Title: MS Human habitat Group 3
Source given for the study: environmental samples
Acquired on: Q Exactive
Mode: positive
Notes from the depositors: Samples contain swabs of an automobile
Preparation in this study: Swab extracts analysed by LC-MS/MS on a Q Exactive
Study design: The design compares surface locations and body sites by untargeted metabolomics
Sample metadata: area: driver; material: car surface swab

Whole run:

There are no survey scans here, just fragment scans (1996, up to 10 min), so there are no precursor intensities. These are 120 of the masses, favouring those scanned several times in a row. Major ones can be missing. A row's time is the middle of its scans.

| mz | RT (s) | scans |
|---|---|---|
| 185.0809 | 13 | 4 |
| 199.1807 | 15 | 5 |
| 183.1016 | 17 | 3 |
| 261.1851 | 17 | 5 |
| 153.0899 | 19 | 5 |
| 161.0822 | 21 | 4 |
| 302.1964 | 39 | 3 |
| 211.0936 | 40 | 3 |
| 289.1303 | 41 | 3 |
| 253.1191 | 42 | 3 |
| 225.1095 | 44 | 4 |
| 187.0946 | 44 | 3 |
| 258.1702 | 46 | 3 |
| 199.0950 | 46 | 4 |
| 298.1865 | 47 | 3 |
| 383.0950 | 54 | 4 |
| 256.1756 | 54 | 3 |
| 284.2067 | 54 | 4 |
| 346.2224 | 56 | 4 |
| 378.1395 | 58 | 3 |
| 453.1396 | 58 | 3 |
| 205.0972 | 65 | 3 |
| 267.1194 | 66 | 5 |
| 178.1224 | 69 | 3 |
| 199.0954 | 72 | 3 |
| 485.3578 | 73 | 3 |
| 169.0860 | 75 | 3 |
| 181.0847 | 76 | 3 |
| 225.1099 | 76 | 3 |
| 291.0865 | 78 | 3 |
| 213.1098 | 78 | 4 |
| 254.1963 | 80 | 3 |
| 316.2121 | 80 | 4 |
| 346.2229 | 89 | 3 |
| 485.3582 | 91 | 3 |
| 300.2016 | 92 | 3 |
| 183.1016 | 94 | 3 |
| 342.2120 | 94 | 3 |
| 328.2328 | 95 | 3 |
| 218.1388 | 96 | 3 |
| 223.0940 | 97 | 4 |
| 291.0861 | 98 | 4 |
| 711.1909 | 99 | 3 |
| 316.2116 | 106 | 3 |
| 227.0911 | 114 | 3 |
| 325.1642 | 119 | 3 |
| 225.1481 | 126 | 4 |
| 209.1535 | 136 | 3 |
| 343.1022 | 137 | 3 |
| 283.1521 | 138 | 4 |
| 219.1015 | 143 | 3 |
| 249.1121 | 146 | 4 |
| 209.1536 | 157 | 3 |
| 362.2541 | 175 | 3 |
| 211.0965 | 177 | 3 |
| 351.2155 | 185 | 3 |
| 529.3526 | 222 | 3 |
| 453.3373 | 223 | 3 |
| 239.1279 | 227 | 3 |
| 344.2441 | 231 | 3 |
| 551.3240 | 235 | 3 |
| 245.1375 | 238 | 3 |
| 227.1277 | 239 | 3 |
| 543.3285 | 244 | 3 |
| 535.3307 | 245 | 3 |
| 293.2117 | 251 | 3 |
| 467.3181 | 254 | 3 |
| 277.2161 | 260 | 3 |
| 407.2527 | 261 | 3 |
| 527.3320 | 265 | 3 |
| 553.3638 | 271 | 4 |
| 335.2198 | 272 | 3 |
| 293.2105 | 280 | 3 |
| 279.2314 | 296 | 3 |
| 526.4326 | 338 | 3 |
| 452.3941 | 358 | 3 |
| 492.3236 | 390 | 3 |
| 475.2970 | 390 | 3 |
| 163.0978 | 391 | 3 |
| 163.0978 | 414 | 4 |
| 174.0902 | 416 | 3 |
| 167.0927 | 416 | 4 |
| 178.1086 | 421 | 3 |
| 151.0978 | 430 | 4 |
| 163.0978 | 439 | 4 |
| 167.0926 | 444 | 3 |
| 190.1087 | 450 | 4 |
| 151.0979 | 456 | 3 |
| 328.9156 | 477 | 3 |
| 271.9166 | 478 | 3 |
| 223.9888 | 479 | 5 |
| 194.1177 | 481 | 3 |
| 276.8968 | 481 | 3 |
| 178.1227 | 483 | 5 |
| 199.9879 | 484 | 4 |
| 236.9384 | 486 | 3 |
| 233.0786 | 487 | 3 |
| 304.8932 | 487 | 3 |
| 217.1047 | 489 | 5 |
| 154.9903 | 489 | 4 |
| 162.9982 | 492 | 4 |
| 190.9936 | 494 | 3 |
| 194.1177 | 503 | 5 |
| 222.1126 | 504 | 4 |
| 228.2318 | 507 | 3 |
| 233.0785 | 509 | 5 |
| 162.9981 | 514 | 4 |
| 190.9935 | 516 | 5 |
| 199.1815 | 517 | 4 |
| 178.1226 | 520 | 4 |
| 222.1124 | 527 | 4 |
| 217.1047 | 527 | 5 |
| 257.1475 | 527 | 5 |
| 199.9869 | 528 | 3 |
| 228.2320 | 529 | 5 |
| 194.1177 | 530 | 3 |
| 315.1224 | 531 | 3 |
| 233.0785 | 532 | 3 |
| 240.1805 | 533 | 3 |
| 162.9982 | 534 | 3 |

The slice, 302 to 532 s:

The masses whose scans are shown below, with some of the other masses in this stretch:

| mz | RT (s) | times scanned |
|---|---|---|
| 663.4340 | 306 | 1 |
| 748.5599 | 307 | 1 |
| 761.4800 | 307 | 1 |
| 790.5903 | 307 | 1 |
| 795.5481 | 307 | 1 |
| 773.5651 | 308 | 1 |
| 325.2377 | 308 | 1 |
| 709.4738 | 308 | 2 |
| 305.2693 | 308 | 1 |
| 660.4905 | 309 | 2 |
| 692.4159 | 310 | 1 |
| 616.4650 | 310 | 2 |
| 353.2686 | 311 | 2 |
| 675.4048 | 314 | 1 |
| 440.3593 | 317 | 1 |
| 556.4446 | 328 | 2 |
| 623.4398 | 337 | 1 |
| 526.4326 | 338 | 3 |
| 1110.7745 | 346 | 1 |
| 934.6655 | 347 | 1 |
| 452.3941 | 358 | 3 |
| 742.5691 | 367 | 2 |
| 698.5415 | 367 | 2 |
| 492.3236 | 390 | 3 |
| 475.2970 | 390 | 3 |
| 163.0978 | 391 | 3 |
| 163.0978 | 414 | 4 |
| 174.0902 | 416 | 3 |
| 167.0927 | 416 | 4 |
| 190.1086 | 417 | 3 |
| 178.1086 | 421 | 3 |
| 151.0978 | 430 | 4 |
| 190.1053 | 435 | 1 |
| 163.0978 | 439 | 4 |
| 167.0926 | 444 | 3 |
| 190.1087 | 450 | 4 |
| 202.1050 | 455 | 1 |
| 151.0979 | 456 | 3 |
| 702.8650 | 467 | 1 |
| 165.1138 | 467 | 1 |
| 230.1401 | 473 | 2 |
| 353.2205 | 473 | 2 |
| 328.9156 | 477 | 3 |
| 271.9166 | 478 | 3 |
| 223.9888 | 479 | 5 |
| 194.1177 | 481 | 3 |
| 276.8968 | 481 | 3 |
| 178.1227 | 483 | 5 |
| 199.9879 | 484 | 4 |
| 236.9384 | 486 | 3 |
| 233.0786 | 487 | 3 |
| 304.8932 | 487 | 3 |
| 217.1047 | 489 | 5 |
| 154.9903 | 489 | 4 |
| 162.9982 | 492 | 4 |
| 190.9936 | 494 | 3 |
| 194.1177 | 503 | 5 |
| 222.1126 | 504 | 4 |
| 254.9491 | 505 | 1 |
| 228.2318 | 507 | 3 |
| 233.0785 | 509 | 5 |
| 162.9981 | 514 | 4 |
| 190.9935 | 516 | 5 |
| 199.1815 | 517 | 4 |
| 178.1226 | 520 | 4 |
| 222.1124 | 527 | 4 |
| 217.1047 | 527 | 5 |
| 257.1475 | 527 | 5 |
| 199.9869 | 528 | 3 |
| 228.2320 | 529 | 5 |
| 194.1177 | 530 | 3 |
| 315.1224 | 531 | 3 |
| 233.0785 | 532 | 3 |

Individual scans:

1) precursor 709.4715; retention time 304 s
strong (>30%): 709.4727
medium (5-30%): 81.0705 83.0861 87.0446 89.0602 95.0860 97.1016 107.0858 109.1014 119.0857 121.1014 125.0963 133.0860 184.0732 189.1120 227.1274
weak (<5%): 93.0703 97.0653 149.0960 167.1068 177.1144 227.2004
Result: Small ions: 121.1014 C9H13+, 119.0857 C9H11+, 109.1014 C8H13+, 107.0858 C8H11+, 97.1016 C7H13+, 97.0653 C6H9O+, 95.0860 C7H11+, 93.0703 C7H9+, 89.0602 C4H9O2+, 87.0446 C4H7O2+, 83.0861 C6H11+, 81.0705 C6H9+. Possible markers: 89.0602 (polyethylene glycol unit). Ranked ion formulas (unconfirmed): C36H69O13+ 0.33.

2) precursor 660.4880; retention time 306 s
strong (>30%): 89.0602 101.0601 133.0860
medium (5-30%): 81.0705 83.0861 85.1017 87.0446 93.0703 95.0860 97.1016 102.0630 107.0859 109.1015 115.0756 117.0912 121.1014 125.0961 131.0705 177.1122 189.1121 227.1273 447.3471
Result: Tentatively CCCCCCCCCCOCCOCCOCCOCCOCCOCCOCCOCCOCCOCCOCCO or a related isomer (C32H66O12, [M+NH4]+). (p = 0.52). Class: Organooxygen compounds.
Peaks: m/z 81.0705 C6H9+ | m/z 83.0861 C6H11+ | m/z 85.1017 C6H13+ | m/z 87.0446 C4H7O2+ | m/z 89.0602 C4H9O2+ | m/z 93.0703 C7H9+ | m/z 95.0860 C7H11+ | m/z 97.1016 C7H13+ | m/z 101.0601 C5H9O2+ | m/z 107.0859 C8H11+ | m/z 109.1015 C8H13+ | m/z 115.0756 C6H11O2+ | m/z 117.0912 C6H13O2+ | m/z 121.1014 C9H13+ | m/z 131.0705 C6H11O3+ | m/z 177.1122 C8H17O4+ | m/z 189.1121 C9H17O4+ | m/z 227.1273 C12H19O4+
Ranked candidates for C32H66O12 [M+NH4]+: 37% CCCCCCCCCCOCCOCCOCCOCCOCCOCCOCCOCCOCCOCCOCCO | 63% other

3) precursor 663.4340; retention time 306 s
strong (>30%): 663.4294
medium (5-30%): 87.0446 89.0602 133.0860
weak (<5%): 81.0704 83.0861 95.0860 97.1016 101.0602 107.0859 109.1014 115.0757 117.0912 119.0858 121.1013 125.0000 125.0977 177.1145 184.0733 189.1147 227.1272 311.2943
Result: Small ions: 121.1013 C9H13+, 119.0858 C9H11+, 115.0757 C6H11O2+, 109.1014 C8H13+, 107.0859 C8H11+, 101.0602 C5H9O2+, 97.1016 C7H13+, 95.0860 C7H11+, 89.0602 C4H9O2+, 87.0446 C4H7O2+, 83.0861 C6H11+, 81.0704 C6H9+. Possible markers: 89.0602 (polyethylene glycol unit).

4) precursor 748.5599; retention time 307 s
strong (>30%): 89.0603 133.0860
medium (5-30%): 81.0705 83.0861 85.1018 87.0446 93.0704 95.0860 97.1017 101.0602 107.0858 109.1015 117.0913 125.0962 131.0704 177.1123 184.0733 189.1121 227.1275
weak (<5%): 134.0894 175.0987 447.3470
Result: Small ions: 117.0913 C6H13O2+, 109.1015 C8H13+, 107.0858 C8H11+, 101.0602 C5H9O2+, 97.1017 C7H13+, 95.0860 C7H11+, 93.0704 C7H9+, 89.0603 C4H9O2+, 87.0446 C4H7O2+, 85.1018 C6H13+, 83.0861 C6H11+, 81.0705 C6H9+. Possible markers: 89.0603 (polyethylene glycol unit). Ranked ion formulas (unconfirmed): C40H78NO11+ 0.20.

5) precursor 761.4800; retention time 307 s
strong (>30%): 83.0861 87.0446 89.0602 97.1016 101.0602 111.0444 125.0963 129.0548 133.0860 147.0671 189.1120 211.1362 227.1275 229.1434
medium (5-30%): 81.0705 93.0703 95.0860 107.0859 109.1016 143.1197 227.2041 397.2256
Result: Small ions: 111.0444 C6H7O2+, 109.1016 C8H13+, 107.0859 C8H11+, 101.0602 C5H9O2+, 97.1016 C7H13+, 95.0860 C7H11+, 93.0703 C7H9+, 89.0602 C4H9O2+, 87.0446 C4H7O2+, 83.0861 C6H11+, 81.0705 C6H9+. Possible markers: 89.0602 (polyethylene glycol unit).

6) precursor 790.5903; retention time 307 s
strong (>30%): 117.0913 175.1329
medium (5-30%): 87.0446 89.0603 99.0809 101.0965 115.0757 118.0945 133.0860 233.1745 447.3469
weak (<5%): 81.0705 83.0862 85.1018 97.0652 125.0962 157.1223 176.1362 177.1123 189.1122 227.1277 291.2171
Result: [M+NH4]+ of C39H80O14, probably CC(O)COC(C)COC(C)COC(C)COC(C)COC(C)COC(C)COC(C)COC(C)COC(C)COC(C)COC(C)COC(C)CO. (p = 0.74). Class: Organooxygen compounds.
Peaks: m/z 87.0446 C4H7O2+ | m/z 89.0603 C4H9O2+ from *COC(C)CO | m/z 99.0809 C6H11O+ | m/z 101.0965 C6H13O+ | m/z 115.0757 C6H11O2+ | m/z 117.0913 C6H13O2+ | m/z 175.1329 C9H19O3+ | m/z 227.1277 C12H19O4+ | m/z 233.1745 C12H25O4+
Ranked candidates for C39H80O14 [M+NH4]+: 74% CC(O)COC(C)COC(C)COC(C)COC(C)COC(C)COC(C)COC(C)COC(C)COC(C)COC(C)COC(C)COC(C)CO | 26% other

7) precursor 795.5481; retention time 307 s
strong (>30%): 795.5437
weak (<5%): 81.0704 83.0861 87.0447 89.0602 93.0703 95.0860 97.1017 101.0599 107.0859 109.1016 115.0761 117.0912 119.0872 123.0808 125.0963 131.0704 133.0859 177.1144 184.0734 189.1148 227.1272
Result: Comes out with scan 6, and together they fit one molecule, C39H80O14, as [M+NH4]+ there and [M+Na]+ here. That would make the ion C39H80NaO14+.
Peaks: m/z 81.0704 C6H9+ | m/z 83.0861 C6H11+ | m/z 87.0447 C4H7O2+ | m/z 89.0602 C4H9O2+ | m/z 93.0703 C7H9+ | m/z 95.0860 C7H11+ | m/z 97.1017 C7H13+ | m/z 101.0599 C5H9O2+ | m/z 107.0859 C8H11+ | m/z 109.1016 C8H13+ | m/z 115.0761 C6H11O2+ | m/z 117.0912 C6H13O2+ | m/z 123.0808 C8H11O+ | m/z 131.0704 C6H11O3+ | m/z 227.1272 C12H19O4+ | m/z 795.5437 precursor

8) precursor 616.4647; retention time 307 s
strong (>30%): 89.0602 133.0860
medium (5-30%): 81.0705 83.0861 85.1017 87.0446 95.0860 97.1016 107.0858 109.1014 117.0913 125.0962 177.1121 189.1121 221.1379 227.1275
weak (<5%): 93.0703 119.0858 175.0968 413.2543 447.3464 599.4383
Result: Tentatively CCCCCCCCCCOCCOCCOCCOCCOCCOCCOCCOCCOCCOCCO or a related isomer (C30H62O11, [M+NH4]+). (p = 0.57). Class: Organooxygen compounds.
Peaks: m/z 81.0705 C6H9+ | m/z 83.0861 C6H11+ | m/z 85.1017 C6H13+ | m/z 87.0446 C4H7O2+ | m/z 89.0602 C4H9O2+ | m/z 93.0703 C7H9+ | m/z 95.0860 C7H11+ | m/z 97.1016 C7H13+ | m/z 107.0858 C8H11+ | m/z 109.1014 C8H13+ | m/z 117.0913 C6H13O2+ | m/z 119.0858 C9H11+ | m/z 175.0968 C8H15O4+ | m/z 177.1121 C8H17O4+ | m/z 189.1121 C9H17O4+ | m/z 221.1379 C10H21O5+ | m/z 227.1275 C12H19O4+ | m/z 599.4383 C30H63O11+ loss of NH3

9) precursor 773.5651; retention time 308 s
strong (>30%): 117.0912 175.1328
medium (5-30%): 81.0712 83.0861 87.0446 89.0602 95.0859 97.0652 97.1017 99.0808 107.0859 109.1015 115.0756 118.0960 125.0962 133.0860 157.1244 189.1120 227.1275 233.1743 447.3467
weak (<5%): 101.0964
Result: Elutes with scan 6, and the two masses fit one molecule, C39H80O14, as [M+NH4]+ there and [M+H]+ here. [M+H]+ of C39H80O14; best candidate, uncertain: CC(O)COC(C)COC(C)COC(C)COC(C)COC(C)COC(C)COC(C)COC(C)COC(C)COC(C)COC(C)COC(C)CO. (p = 0.54). Class: Organooxygen compounds. This scan alone may not settle the call.
Peaks: m/z 83.0861 C6H11+ | m/z 87.0446 C4H7O2+ | m/z 89.0602 C4H9O2+ | m/z 95.0859 C7H11+ | m/z 97.0652 C6H9O+ | m/z 97.1017 C7H13+ | m/z 99.0808 C6H11O+ | m/z 101.0964 C6H13O+ | m/z 107.0859 C8H11+ | m/z 109.1015 C8H13+ | m/z 115.0756 C6H11O2+ | m/z 117.0912 C6H13O2+ | m/z 175.1328 C9H19O3+ | m/z 189.1120 C9H17O4+ | m/z 227.1275 C12H19O4+ | m/z 233.1743 C12H25O4+
Ranked candidates for C39H80O14 [M+H]+: 54% CC(O)COC(C)COC(C)COC(C)COC(C)COC(C)COC(C)COC(C)COC(C)COC(C)COC(C)COC(C)COC(C)CO | 46% other

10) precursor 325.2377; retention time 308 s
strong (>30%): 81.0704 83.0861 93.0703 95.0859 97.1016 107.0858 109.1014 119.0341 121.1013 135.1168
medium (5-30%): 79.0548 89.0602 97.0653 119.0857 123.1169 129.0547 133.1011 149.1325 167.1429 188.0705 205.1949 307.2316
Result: Tentatively the lipid MG 16:3 (C19H32O4, [M+H]+). (p = 0.50).
Peaks: m/z 79.0548 C6H7+ | m/z 81.0704 C6H9+ | m/z 83.0861 C6H11+ | m/z 93.0703 C7H9+ | m/z 95.0859 C7H11+ | m/z 97.0653 C6H9O+ | m/z 97.1016 C7H13+ | m/z 107.0858 C8H11+ | m/z 109.1014 C8H13+ | m/z 119.0341 C4H7O4+ | m/z 119.0857 C9H11+ | m/z 121.1013 C9H13+ | m/z 123.1169 C9H15+ | m/z 129.0547 C6H9O3+ | m/z 135.1168 C10H15+ | m/z 149.1325 C11H17+ | m/z 167.1429 C11H19O+ | m/z 205.1949 C15H25+

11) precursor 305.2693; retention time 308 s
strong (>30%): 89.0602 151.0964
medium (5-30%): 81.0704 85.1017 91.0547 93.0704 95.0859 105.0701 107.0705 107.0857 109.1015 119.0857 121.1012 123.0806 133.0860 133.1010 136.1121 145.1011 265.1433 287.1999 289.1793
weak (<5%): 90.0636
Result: Tentatively 2-[2-(2-undecoxyethoxy)ethoxy]ethanol, CCCCCCCCCCCOCCOCCOCCO or a related isomer (C17H36O4, [M+H]+). (p = 0.66). Class: Organooxygen compounds.
Peaks: m/z 81.0704 C6H9+ | m/z 85.1017 C6H13+ | m/z 91.0547 C7H7+ | m/z 93.0704 C7H9+ | m/z 95.0859 C7H11+ | m/z 105.0701 C8H9+ | m/z 107.0705 C4H11O3+ | m/z 107.0857 C8H11+ | m/z 109.1015 C8H13+ | m/z 119.0857 C9H11+ | m/z 121.1012 C9H13+ | m/z 123.0806 C8H11O+ | m/z 151.0964 C6H15O4+

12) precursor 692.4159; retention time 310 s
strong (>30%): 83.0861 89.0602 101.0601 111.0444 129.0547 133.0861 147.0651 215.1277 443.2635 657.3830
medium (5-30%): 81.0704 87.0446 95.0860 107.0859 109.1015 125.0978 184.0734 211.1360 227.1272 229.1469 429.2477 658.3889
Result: Small ions: 111.0444 C6H7O2+, 109.1015 C8H13+, 107.0859 C8H11+, 101.0601 C5H9O2+, 95.0860 C7H11+, 89.0602 C4H9O2+, 87.0446 C4H7O2+, 83.0861 C6H11+, 81.0704 C6H9+. Possible markers: 89.0602 (polyethylene glycol unit).

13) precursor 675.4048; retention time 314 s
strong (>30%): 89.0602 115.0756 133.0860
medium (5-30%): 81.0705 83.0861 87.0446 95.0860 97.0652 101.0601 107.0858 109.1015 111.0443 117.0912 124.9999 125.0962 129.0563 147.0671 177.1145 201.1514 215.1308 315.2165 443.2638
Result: Small ions: 115.0756 C6H11O2+, 111.0443 C6H7O2+, 109.1015 C8H13+, 107.0858 C8H11+, 101.0601 C5H9O2+, 97.0652 C6H9O+, 95.0860 C7H11+, 89.0602 C4H9O2+, 87.0446 C4H7O2+, 83.0861 C6H11+, 81.0705 C6H9+. Possible markers: 89.0602 (polyethylene glycol unit).

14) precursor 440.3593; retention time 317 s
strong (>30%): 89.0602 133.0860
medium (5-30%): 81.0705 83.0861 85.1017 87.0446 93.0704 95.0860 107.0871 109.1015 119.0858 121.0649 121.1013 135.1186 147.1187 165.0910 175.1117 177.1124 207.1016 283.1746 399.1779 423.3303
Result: Ion C22H50NO7+, likely [M+NH4]+ of C22H46O7; structure open. (p = 0.92). Class: Organooxygen compounds. This scan alone may not settle the call.
Peaks: m/z 81.0705 C6H9+ | m/z 83.0861 C6H11+ | m/z 85.1017 C6H13+ | m/z 87.0446 C4H7O2+ | m/z 89.0602 C4H9O2+ | m/z 93.0704 C7H9+ | m/z 95.0860 C7H11+ | m/z 109.1015 C8H13+ | m/z 119.0858 C9H11+ | m/z 121.0649 C8H9O+ | m/z 121.1013 C9H13+ | m/z 165.0910 C10H13O2+ | m/z 175.1117 C12H15O+ | m/z 177.1124 C8H17O4+ | m/z 283.1746 C12H27O7+ | m/z 423.3303 C22H47O7+ loss of NH3
Ranked candidates for C22H46O7 [M+NH4]+: 41% CCCCCCCCCCOCCOCCOCCOCCOCCOCCO | 5% CC(C)CCCCCCCOCCOCCOCCOCCOCCOCCO | 54% other

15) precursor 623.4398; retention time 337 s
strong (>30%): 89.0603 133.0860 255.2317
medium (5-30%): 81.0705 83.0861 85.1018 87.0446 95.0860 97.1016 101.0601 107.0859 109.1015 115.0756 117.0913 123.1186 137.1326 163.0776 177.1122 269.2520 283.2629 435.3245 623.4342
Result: Small ions: 137.1326 C10H17+, 117.0913 C6H13O2+, 115.0756 C6H11O2+, 109.1015 C8H13+, 107.0859 C8H11+, 101.0601 C5H9O2+, 97.1016 C7H13+, 95.0860 C7H11+, 89.0603 C4H9O2+, 87.0446 C4H7O2+, 85.1018 C6H13+, 83.0861 C6H11+, 81.0705 C6H9+. Possible markers: 89.0603 (polyethylene glycol unit). Ranked ion formulas (unconfirmed): C33H59N4O7+ 0.09.

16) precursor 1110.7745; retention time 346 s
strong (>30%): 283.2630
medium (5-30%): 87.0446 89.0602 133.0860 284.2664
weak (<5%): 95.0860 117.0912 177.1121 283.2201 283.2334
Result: Small ions: 89.0602 C4H9O2+, 87.0446 C4H7O2+. Possible markers: 89.0602 (polyethylene glycol unit).

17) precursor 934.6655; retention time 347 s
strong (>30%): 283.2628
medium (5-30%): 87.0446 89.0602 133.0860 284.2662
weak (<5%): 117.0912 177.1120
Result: [M+NH4]+ of C46H92O17; probably CCCCCCCCCCCCCCCC(=O)OCCOCCOCCOCCOCCOCCOCCOCCOCCOCCOCCOCCOCCOCCOCCO or a near isomer. (p = 0.71). Class: Fatty Acyls.
Peaks: m/z 87.0446 C4H7O2+ | m/z 89.0602 C4H9O2+ | m/z 177.1120 C8H17O4+ | m/z 283.2628 C18H35O2+

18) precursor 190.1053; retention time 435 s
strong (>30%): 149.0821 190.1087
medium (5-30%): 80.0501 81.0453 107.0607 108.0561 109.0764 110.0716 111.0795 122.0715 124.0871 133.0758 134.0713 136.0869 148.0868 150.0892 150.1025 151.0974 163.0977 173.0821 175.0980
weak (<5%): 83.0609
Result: Small ions: 136.0869 C7H10N3+, 124.0871 C6H10N3+, 109.0764 C6H9N2+, 107.0607 C6H7N2+, 81.0453 C4H5N2+.

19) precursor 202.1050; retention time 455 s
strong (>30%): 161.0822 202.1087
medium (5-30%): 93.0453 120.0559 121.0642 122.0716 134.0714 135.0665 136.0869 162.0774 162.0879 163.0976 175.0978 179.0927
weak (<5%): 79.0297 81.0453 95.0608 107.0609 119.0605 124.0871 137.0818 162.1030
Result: Small ions: 136.0869 C7H10N3+, 134.0714 C7H8N3+, 93.0453 C5H5N2+.

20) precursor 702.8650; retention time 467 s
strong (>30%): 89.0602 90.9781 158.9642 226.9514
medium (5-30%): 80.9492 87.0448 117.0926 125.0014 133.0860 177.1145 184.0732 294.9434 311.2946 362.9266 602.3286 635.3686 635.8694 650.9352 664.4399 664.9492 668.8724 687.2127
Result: Small ions: 89.0602 C4H9O2+, 87.0448 C4H7O2+. Possible markers: 89.0602 (polyethylene glycol unit).

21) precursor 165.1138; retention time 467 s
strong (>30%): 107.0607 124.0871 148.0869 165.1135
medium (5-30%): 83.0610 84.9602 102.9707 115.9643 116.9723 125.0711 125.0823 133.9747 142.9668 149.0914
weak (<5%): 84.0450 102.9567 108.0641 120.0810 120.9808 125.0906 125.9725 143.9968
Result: Ion formula C8H13N4+; adduct and structure open. (p = 1.00).
Peaks: m/z 83.0610 C4H7N2+ loss of C4H6N2 | m/z 107.0607 C6H7N2+ loss of C2H6N2 | m/z 124.0871 C6H10N3+ loss of C2H3N | m/z 125.0823 C5H9N4+ loss of C3H4 | m/z 148.0869 C8H10N3+ loss of NH3 | m/z 165.1135 precursor

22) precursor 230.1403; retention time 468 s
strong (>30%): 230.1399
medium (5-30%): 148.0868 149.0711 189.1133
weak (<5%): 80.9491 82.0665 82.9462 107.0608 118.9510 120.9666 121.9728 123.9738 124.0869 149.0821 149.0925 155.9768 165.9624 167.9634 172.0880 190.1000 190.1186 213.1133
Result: Ion formula C12H16N5+; adduct and structure open. (p = 0.94).
Peaks: m/z 107.0608 C6H7N2+ | m/z 124.0869 C6H10N3+ | m/z 148.0868 C8H10N3+ loss of C4H6N2 | m/z 149.0821 C7H9N4+ loss of C5H7N | m/z 172.0880 C10H10N3+ loss of C2H6N2 | m/z 189.1133 C10H13N4+ loss of C2H3N | m/z 213.1133 C12H13N4+ loss of NH3 | m/z 230.1399 precursor

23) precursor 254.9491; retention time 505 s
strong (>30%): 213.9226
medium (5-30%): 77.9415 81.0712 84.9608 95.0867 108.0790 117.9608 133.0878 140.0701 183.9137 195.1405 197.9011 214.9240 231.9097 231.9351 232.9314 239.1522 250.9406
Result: Likely inorganic or metal-containing ion. (p = 0.80)

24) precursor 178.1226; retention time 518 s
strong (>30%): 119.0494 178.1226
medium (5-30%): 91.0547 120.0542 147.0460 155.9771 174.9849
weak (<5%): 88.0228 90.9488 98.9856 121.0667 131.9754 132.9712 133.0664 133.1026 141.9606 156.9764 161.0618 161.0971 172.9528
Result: Ion formula C11H16NO+; adduct and structure open. (p = 1.00).
Peaks: m/z 91.0547 C7H7+ loss of C4H9NO | m/z 119.0494 C8H7O+ loss of C3H9N | m/z 178.1226 precursor

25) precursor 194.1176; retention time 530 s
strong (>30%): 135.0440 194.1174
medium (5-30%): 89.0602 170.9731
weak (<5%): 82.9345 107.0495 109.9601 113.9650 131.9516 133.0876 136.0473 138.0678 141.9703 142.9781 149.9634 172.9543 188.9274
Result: Ion formula C11H16NO2+; adduct and structure open. (p = 0.99).
Peaks: m/z 107.0495 C7H7O+ loss of C4H9NO | m/z 135.0440 C8H7O2+ loss of C3H9N | m/z 194.1174 precursor

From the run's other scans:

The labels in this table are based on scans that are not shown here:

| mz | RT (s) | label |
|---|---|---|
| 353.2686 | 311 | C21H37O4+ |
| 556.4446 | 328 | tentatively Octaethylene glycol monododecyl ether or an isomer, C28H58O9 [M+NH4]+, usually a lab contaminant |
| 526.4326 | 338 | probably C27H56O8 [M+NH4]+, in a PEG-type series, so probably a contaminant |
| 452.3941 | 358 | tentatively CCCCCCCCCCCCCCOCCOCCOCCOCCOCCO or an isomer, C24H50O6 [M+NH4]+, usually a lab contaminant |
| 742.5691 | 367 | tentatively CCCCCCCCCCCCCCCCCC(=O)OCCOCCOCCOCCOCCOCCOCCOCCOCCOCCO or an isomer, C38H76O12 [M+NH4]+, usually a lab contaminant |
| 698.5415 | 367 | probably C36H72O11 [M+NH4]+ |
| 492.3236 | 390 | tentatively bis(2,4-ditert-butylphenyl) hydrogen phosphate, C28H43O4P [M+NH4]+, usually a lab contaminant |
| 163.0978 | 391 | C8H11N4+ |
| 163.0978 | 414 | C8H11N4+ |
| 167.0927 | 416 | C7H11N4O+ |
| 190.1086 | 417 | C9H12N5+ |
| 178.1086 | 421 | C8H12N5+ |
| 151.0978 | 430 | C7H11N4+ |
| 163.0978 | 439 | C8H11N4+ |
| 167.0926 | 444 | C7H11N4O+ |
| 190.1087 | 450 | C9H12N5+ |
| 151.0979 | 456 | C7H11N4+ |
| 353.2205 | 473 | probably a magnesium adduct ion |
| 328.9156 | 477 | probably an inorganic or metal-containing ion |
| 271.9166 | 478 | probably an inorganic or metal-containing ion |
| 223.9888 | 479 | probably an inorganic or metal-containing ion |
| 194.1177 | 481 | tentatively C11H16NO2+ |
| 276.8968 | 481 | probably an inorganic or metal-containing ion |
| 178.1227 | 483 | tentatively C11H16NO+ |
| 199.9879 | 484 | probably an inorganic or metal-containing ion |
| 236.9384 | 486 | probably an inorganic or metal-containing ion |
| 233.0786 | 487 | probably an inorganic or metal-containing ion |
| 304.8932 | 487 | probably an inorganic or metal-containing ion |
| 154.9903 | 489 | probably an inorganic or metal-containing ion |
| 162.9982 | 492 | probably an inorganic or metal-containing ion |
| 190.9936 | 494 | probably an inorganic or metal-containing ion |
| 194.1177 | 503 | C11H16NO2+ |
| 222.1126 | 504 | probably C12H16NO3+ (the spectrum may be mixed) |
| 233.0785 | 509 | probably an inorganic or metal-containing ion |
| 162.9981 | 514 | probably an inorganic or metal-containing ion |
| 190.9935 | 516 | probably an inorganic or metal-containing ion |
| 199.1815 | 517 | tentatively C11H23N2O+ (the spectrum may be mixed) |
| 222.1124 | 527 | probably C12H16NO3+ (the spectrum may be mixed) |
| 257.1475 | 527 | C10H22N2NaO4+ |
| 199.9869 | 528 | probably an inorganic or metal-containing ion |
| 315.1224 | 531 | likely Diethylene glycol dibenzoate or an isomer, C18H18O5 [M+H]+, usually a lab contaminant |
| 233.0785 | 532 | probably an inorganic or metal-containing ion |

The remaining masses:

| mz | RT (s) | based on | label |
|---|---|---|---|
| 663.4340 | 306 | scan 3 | no label |
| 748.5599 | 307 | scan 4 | no label |
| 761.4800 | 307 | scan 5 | no label |
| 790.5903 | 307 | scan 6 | likely CC(O)COC(C)COC(C)COC(C)COC(C)COC(C)COC(C)COC(C)COC(C)COC(C)COC(C)COC(C)COC(C)CO, C39H80O14 [M+NH4]+, usually a lab contaminant |
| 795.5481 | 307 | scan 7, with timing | probably [M+Na]+ of the molecule that gives 790.5903 (C39H80O14), usually a lab contaminant |
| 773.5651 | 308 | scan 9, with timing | probably [M+H]+ of the molecule that gives 790.5903 (C39H80O14), usually a lab contaminant |
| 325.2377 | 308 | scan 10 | tentatively MG 16:3, C19H32O4 [M+H]+ |
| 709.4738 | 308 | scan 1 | no label |
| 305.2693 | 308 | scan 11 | tentatively 2-[2-(2-undecoxyethoxy)ethoxy]ethanol or an isomer, C17H36O4 [M+H]+, usually a lab contaminant |
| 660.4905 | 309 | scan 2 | tentatively CCCCCCCCCCOCCOCCOCCOCCOCCOCCOCCOCCOCCOCCOCCO or an isomer, C32H66O12 [M+NH4]+, usually a lab contaminant |
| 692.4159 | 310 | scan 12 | no label |
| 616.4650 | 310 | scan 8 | tentatively CCCCCCCCCCOCCOCCOCCOCCOCCOCCOCCOCCOCCOCCO or an isomer, C30H62O11 [M+NH4]+, usually a lab contaminant |
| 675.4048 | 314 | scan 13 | no label |
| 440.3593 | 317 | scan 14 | probably C22H46O7 [M+NH4]+ |
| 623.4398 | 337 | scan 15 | no label |
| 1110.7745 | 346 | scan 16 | no label |
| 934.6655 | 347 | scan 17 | likely CCCCCCCCCCCCCCCC(=O)OCCOCCOCCOCCOCCOCCOCCOCCOCCOCCOCCOCCOCCOCCOCCO or an isomer, C46H92O17 [M+NH4]+, usually a lab contaminant |
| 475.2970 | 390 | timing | probably [M+H]+ of the molecule that gives 492.3236 (C28H43O4P), usually a lab contaminant |
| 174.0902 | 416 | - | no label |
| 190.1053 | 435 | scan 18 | no label |
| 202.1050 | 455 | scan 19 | no label |
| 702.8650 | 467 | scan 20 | no label |
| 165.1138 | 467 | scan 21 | C8H13N4+ |
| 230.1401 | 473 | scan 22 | C12H16N5+ |
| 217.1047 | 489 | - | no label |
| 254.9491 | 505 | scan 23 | probably an inorganic or metal-containing ion |
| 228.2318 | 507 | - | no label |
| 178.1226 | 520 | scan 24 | C11H16NO+ |
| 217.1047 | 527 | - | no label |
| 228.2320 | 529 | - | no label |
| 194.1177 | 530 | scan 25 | C11H16NO2+ |

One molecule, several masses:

- At 307 s, 3 masses probably come from one molecule, likely CC(O)COC(C)COC(C)COC(C)COC(C)COC(C)COC(C)COC(C)COC(C)COC(C)COC(C)COC(C)COC(C)CO (C39H80O14), usually a lab contaminant: 790.5903 [M+NH4]+, 773.5651 [M+H]+ and 795.5481 [M+Na]+.
- At 390 s, 2 masses probably come from one molecule, tentatively bis(2,4-ditert-butylphenyl) hydrogen phosphate (C28H43O4P), usually a lab contaminant: 492.3236 [M+NH4]+ and 475.2970 [M+H]+.